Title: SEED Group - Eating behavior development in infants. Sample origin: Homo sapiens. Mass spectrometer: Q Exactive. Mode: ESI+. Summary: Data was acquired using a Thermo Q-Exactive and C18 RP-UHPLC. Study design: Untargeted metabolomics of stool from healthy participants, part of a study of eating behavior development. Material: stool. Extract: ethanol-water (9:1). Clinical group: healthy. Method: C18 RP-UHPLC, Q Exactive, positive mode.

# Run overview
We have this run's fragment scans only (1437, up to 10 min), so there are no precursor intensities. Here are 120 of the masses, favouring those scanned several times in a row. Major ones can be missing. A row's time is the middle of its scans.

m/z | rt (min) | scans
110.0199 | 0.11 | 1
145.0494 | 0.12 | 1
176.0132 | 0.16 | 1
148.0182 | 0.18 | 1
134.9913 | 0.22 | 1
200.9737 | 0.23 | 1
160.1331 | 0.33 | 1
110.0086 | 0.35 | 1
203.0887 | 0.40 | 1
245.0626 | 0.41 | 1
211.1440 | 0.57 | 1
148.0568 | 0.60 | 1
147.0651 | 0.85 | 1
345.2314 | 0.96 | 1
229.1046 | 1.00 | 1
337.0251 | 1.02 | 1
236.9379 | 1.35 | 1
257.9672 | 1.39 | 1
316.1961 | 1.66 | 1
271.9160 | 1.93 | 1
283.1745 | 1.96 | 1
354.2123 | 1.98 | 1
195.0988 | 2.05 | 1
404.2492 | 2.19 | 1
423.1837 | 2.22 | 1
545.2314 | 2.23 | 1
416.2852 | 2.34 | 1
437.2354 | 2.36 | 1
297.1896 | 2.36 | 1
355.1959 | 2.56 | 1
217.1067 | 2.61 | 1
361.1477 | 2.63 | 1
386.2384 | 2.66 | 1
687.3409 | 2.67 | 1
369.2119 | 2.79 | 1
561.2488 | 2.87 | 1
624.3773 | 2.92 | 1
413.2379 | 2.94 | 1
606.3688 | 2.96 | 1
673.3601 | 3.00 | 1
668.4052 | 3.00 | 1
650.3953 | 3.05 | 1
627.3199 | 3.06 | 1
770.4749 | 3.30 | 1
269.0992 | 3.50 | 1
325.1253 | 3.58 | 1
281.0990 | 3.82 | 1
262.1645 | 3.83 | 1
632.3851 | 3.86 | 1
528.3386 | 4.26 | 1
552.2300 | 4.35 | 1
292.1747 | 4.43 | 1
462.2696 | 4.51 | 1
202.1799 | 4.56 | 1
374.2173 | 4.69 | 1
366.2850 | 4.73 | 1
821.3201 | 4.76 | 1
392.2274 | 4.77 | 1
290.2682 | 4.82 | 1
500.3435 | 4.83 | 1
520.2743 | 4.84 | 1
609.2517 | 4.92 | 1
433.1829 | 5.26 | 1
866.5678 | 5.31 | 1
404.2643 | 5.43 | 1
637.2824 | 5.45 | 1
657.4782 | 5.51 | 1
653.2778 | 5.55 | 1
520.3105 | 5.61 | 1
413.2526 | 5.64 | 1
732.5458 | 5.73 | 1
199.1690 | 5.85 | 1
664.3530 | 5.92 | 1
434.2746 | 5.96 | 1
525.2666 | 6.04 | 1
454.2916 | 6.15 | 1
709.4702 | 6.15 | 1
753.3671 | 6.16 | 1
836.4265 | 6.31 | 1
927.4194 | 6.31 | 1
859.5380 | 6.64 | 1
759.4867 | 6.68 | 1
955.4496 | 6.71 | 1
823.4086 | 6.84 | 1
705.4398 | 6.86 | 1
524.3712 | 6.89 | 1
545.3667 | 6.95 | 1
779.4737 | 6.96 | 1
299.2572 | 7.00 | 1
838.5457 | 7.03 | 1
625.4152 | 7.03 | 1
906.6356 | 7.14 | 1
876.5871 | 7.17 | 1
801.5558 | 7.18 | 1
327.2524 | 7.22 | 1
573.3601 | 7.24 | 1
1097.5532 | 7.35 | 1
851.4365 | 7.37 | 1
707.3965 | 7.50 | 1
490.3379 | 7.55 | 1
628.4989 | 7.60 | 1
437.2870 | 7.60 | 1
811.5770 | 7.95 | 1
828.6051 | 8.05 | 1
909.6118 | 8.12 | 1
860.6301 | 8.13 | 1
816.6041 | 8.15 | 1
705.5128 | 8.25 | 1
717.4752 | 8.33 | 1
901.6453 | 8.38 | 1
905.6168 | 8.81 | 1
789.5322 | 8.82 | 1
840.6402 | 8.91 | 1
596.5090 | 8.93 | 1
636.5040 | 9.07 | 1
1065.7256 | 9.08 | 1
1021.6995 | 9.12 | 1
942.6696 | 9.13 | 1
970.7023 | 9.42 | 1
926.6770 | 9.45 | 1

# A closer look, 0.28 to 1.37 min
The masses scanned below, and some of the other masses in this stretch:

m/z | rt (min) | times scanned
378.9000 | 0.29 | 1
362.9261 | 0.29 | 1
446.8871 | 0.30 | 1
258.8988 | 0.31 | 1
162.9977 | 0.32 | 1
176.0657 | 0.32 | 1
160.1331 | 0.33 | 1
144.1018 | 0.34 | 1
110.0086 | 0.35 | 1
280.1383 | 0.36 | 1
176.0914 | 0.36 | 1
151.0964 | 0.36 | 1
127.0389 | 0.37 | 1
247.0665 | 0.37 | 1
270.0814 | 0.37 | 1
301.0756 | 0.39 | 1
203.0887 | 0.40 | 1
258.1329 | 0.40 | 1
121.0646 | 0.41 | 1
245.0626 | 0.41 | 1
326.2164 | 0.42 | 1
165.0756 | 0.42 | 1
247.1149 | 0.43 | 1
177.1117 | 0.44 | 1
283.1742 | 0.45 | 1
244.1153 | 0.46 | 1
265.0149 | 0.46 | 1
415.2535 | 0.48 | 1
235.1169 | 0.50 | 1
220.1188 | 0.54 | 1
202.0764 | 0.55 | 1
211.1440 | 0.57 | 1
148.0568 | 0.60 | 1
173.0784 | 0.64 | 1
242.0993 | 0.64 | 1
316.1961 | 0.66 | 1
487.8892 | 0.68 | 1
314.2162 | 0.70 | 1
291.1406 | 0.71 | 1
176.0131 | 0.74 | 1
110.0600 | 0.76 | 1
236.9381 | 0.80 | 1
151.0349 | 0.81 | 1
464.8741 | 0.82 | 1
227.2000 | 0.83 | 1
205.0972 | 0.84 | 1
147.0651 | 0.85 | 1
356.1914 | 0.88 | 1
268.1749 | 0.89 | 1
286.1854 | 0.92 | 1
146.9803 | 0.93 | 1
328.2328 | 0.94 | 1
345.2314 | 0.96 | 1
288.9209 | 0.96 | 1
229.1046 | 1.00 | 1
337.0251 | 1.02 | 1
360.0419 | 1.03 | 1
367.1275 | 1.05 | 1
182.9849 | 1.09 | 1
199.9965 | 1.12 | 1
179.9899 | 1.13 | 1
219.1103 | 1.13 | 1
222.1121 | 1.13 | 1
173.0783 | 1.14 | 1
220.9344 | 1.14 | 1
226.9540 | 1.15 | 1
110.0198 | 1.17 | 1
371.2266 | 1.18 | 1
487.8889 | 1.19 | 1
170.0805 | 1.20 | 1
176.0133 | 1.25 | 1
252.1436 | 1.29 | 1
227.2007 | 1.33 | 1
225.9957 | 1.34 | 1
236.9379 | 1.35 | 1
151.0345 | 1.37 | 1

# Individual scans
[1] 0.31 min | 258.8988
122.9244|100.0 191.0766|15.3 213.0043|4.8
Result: Reads as inorganic or metal-containing ion. This scan alone may not settle the call. Estimated probability 0.78.

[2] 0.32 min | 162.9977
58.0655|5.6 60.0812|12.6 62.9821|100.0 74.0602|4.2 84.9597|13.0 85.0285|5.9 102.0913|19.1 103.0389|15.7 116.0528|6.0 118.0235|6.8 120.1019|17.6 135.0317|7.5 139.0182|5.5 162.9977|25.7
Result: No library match. Formula: undetermined.

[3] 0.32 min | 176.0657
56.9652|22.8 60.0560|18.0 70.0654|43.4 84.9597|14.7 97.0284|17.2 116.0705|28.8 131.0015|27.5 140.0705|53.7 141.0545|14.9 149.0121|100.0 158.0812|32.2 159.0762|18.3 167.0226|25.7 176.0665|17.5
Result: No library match. Formula: undetermined.

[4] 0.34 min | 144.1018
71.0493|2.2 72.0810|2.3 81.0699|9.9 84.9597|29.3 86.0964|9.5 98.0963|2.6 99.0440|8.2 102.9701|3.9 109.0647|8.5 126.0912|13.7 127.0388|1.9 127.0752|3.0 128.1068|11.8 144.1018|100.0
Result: Ion formula probably C7H14NO2+. Estimated probability 0.81.
Peak assignments:
- 71.0493: C4H7O+
- 72.0810: C4H10N+
- 81.0699: C6H9+
- 86.0964: C5H12N+
- 98.0963: C6H12N+
- 99.0440: C5H7O2+
- 109.0647: C7H9O+
- 126.0912: C7H12NO+
- 127.0752: C7H11O2+
- 144.1018: C7H14NO2+ (precursor)

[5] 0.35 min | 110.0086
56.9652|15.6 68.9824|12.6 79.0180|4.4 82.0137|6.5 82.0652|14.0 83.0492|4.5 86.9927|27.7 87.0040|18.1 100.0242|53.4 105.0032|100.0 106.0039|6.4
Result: Likely magnesium adduct ion: MgC3H4NO2+. Estimated probability 0.96.

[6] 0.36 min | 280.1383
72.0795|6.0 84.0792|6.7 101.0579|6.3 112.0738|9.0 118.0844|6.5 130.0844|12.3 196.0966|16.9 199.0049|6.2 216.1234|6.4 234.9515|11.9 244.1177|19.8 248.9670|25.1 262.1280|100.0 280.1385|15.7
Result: Likely formula C11H21NO7 ([M+H]+, ion C11H22NO7+). This scan alone may not settle the call. Estimated probability 0.90.
Ranked candidates for C11H21NO7 [M+H]+:
- 0.06 CC(C)C(NCC(=O)C(O)C(O)C(O)CO)C(=O)O
- 0.04 CC(C)C(NC(C=O)C(O)C(O)C(O)CO)C(=O)O
- 0.04 N-(1-deoxy-fructopyranos-1-yl)-valine betaine, CC(C)C(NCC1(O)OCC(O)C(O)C1O)C(=O)O
- 0.03 N-(1-Deoxy-1-fructosyl)valine, CC(C)C(NCC1(O)OC(CO)C(O)C1O)C(=O)O
- 0.83 something else
Peak assignments:
- 196.0966: C10H14NO3+
- 216.1234: C10H18NO4+
- 244.1177: C11H18NO5+
- 262.1280: C11H20NO6+
- 280.1385: C11H22NO7+ (precursor)

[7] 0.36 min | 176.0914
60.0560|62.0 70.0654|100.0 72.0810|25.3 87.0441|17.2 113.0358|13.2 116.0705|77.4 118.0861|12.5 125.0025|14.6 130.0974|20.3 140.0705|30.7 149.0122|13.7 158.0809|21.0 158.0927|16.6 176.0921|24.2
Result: Likely formula C7H13NO4 ([M+H]+, ion C7H14NO4+). Estimated probability 0.82.
Peak assignments:
- 70.0654: C4H8N+
- 72.0810: C4H10N+
- 87.0441: C4H7O2+
- 116.0705: C5H10NO2+
- 118.0861: C5H12NO2+
- 140.0705: C7H10NO2+
- 158.0809: C7H12NO3+
- 176.0921: C7H14NO4+ (precursor)

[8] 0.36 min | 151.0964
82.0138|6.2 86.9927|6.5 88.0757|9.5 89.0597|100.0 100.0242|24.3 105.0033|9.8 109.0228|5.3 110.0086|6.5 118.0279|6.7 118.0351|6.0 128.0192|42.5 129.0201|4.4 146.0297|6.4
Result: [M+H]+ of C6H14O4, probably Triethylene glycol, OCCOCCOCCO. Estimated probability 0.78.
Ranked candidates for C6H14O4 [M+H]+:
- 0.78 Triethylene glycol, OCCOCCOCCO
- 0.22 something else
Peak assignments:
- 89.0597: C4H9O2+ (piece *CCOCCO)

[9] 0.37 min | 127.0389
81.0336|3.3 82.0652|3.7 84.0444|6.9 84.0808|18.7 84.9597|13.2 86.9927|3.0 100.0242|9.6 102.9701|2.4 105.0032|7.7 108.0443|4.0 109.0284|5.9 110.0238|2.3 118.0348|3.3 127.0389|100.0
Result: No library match. Formula: undetermined. Losses from the precursor: H2O to 109.0284, CH2O2 to 81.0336. Small ions: 109.0284 C6H5O2+, 81.0336 C5H5O+.

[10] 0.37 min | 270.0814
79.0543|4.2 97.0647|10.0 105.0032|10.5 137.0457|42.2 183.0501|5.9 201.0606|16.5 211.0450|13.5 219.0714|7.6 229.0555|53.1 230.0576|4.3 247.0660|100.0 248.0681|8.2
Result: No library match. Formula: undetermined. Small ions: 137.0457 C5H5N4O+.

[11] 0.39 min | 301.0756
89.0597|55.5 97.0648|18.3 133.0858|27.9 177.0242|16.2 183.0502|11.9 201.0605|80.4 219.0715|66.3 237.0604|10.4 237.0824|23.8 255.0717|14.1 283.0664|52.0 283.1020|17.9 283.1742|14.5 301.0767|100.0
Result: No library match. Formula: undetermined. Losses from the precursor: CH2O2 + H2O to 237.0604. Small ions: 97.0648 C6H9O+, 89.0597 C4H9O2+. Often a marker: 89.0597 (polyethylene glycol unit); isomers are possible.

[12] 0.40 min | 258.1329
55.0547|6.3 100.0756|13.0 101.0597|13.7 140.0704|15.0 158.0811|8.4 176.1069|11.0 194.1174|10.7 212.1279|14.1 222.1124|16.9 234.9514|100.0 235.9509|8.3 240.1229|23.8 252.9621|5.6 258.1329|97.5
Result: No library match. Formula: undetermined. Losses from the precursor: H2O to 240.1229, 2 H2O to 222.1124, CH2O2 to 212.1279, CH2O2 + H2O to 194.1174. Small ions: 158.0811 C7H12NO3+, 140.0704 C7H10NO2+, 101.0597 C5H9O2+, 100.0756 C5H10NO+, 55.0547 C4H7+.

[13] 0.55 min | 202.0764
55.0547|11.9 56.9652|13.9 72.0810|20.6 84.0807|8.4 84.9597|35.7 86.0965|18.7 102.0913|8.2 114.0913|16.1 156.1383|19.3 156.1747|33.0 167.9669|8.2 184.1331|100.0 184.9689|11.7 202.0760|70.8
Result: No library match. Formula: undetermined. Small ions: 72.0810 C4H10N+, 55.0547 C4H7+.

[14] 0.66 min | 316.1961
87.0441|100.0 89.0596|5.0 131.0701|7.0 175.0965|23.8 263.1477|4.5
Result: Ion formula probably C12H30NO8+. This ion alone may not settle the call. Estimated probability 0.84.
Peak assignments:
- 87.0441: C4H7O2+
- 89.0596: C4H9O2+
- 131.0701: C6H11O3+

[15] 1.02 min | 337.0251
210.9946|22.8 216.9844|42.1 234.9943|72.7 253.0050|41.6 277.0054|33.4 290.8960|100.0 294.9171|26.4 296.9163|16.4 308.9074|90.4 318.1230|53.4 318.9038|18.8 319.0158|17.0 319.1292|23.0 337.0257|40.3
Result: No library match. Formula: undetermined. Losses from the precursor: H2O to 319.0158.

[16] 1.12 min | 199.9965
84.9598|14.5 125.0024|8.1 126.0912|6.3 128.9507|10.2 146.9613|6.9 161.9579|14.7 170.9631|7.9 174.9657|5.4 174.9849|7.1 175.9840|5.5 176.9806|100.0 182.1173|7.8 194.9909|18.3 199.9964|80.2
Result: Reads as inorganic or metal-containing ion. Estimated probability 0.80.

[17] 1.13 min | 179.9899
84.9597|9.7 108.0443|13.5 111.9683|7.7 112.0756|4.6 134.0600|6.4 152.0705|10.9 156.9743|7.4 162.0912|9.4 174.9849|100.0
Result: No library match. Formula: undetermined.

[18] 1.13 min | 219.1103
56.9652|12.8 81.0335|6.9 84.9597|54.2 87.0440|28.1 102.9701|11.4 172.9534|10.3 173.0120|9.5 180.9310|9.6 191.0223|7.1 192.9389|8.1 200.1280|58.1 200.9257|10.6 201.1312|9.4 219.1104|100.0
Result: Ion formula probably C10H16N2NaO2+. This ion alone may not settle the call.

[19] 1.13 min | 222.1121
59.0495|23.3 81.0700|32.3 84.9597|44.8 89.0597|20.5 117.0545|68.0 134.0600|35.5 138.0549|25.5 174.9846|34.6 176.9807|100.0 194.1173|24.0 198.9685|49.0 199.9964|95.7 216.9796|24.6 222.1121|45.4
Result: The ion is C12H16NO3+. This scan alone may not settle the call. Some main peaks are unassigned, so the spectrum may be mixed.

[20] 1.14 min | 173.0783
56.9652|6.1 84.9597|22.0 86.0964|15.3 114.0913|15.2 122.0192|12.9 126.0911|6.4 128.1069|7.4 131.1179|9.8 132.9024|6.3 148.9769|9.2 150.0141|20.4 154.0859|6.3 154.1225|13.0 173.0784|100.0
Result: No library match. Formula: undetermined.

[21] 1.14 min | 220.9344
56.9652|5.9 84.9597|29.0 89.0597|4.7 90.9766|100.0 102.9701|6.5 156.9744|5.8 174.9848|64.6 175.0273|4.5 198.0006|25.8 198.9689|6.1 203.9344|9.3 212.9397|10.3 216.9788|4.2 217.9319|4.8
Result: Reads as inorganic or metal-containing ion. Estimated probability 0.80.

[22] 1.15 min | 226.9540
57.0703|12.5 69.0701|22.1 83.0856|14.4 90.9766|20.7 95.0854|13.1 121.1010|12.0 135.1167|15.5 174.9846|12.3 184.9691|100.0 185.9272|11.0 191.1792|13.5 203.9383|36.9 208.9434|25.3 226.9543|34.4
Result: Reads as salt cluster ion. Estimated probability 0.80.

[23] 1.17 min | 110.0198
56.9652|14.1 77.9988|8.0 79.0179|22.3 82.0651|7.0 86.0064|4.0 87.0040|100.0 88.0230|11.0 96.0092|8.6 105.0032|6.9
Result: Reads as inorganic or metal-containing ion. This scan alone may not settle the call. Estimated probability 0.89.

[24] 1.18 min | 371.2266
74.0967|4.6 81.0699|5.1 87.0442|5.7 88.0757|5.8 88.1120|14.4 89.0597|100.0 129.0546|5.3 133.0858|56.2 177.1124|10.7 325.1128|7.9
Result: [M+H]+ of C16H34O9, probably Octaethylene glycol, OCCOCCOCCOCCOCCOCCOCCOCCO. Estimated probability 0.82.
Ranked candidates for C16H34O9 [M+H]+:
- 0.82 Octaethylene glycol, OCCOCCOCCOCCOCCOCCOCCOCCO
- 0.18 something else
Peak assignments:
- 81.0699: C6H9+
- 87.0442: C4H7O2+
- 89.0597: C4H9O2+ (piece *CCOCCO)
- 129.0546: C6H9O3+
- 177.1124: C8H17O4+ (piece *CCOCCOCCOCCO)

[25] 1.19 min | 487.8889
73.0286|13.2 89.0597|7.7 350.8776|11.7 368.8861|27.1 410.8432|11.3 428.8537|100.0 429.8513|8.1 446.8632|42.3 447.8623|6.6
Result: Reads as inorganic or metal-containing ion. Estimated probability 0.80.

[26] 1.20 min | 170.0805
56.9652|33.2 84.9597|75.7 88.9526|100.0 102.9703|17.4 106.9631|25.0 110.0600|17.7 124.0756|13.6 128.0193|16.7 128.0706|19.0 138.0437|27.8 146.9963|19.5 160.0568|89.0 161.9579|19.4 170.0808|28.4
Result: The ion is C8H12NO3+. This scan alone may not settle the call. Some main peaks are unassigned, so the spectrum may be mixed.

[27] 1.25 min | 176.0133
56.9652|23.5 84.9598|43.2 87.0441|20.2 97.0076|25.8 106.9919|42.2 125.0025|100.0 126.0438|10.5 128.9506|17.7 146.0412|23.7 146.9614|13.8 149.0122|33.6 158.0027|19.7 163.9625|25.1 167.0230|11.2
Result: Likely calcium adduct ion: CaC6H6N3O+. Estimated probability 0.83.

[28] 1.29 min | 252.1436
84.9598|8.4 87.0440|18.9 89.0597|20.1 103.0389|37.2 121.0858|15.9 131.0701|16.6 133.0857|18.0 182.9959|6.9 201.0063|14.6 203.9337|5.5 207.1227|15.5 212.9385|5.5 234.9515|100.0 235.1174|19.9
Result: Likely formula C10H18O6 ([M+NH4]+, ion C10H22NO6+). Estimated probability 0.89.
Ranked candidates for C10H18O6 [M+NH4]+:
- 0.20 O=C1COCCOCCOCCOCCO1 (in silico)
- 0.80 something else
Peak assignments:
- 87.0440: C4H7O2+
- 89.0597: C4H9O2+
- 103.0389: C4H7O3+
- 121.0858: C5H13O3+
- 131.0701: C6H11O3+
- 207.1227: C9H19O5+
- 235.1174: C10H19O6+

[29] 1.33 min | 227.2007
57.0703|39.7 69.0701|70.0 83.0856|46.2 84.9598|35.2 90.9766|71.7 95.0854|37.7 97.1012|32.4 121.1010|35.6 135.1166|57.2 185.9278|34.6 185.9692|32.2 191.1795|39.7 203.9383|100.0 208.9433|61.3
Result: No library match. Formula: undetermined. Losses from the precursor: 2 H2O to 191.1795. Small ions: 97.1012 C7H13+, 95.0854 C7H11+, 83.0856 C6H11+, 69.0701 C5H9+, 57.0703 C4H9+.

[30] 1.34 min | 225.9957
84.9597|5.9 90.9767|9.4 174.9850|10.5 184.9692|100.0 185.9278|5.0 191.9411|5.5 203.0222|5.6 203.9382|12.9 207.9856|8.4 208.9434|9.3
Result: Reads as inorganic or metal-containing ion. Estimated probability 0.80.

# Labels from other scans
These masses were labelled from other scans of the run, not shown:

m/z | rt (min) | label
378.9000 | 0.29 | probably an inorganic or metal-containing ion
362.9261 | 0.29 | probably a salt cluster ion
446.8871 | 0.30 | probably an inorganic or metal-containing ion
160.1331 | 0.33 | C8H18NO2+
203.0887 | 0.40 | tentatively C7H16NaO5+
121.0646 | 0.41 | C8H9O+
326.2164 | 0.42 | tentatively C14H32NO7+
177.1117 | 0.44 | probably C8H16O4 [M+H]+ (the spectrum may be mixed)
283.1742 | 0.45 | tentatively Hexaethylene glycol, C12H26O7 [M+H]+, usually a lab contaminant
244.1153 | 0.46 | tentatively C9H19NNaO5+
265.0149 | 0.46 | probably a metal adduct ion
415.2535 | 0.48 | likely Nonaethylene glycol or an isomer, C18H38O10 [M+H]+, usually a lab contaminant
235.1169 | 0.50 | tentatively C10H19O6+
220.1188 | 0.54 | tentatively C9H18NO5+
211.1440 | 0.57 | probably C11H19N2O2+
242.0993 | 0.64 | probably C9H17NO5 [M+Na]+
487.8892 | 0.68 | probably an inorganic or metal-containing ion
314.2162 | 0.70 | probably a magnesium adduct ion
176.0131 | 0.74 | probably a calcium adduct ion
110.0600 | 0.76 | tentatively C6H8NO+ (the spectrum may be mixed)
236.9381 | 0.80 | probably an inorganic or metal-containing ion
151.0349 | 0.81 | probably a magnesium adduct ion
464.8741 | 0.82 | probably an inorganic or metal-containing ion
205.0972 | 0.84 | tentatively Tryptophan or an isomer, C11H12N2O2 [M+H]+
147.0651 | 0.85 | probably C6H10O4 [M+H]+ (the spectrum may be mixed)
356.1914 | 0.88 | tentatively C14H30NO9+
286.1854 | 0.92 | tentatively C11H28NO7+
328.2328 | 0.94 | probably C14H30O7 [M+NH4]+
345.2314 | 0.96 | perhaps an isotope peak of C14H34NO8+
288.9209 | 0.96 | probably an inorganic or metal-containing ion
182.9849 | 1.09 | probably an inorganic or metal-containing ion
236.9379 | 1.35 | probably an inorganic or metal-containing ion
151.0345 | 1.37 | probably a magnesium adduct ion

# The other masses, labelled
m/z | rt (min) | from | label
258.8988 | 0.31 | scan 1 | probably an inorganic or metal-containing ion
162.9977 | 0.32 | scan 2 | no label
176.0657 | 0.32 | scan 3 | no label
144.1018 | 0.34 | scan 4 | tentatively C7H14NO2+
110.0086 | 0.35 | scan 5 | probably a magnesium adduct ion
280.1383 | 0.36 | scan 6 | probably C11H21NO7 [M+H]+
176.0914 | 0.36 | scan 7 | probably C7H13NO4 [M+H]+
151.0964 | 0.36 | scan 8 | likely Triethylene glycol, C6H14O4 [M+H]+, usually a lab contaminant
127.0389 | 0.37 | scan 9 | no label
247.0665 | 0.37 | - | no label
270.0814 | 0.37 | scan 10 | no label
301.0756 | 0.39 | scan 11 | no label
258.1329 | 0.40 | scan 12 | no label
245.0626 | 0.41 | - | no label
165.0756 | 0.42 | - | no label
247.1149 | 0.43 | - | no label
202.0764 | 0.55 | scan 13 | no label
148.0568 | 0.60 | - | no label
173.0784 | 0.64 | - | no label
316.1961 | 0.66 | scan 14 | tentatively C12H30NO8+
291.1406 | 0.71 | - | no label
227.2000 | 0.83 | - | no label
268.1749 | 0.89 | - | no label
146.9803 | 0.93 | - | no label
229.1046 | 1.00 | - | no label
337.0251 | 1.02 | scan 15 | no label
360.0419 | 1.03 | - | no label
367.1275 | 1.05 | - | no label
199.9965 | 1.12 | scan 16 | probably an inorganic or metal-containing ion
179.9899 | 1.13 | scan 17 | no label
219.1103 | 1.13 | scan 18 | tentatively C10H16N2NaO2+
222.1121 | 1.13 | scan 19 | probably C12H16NO3+ (the spectrum may be mixed)
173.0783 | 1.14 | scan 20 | no label
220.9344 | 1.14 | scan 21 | probably an inorganic or metal-containing ion
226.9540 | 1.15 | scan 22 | probably a salt cluster ion
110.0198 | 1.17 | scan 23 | probably an inorganic or metal-containing ion
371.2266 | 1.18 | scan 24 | likely Octaethylene glycol, C16H34O9 [M+H]+, usually a lab contaminant
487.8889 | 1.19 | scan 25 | probably an inorganic or metal-containing ion
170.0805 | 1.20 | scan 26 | probably C8H12NO3+ (the spectrum may be mixed)
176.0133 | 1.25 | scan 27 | probably a calcium adduct ion
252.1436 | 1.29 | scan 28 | probably C10H18O6 [M+NH4]+
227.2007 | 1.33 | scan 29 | no label
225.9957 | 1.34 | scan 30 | probably an inorganic or metal-containing ion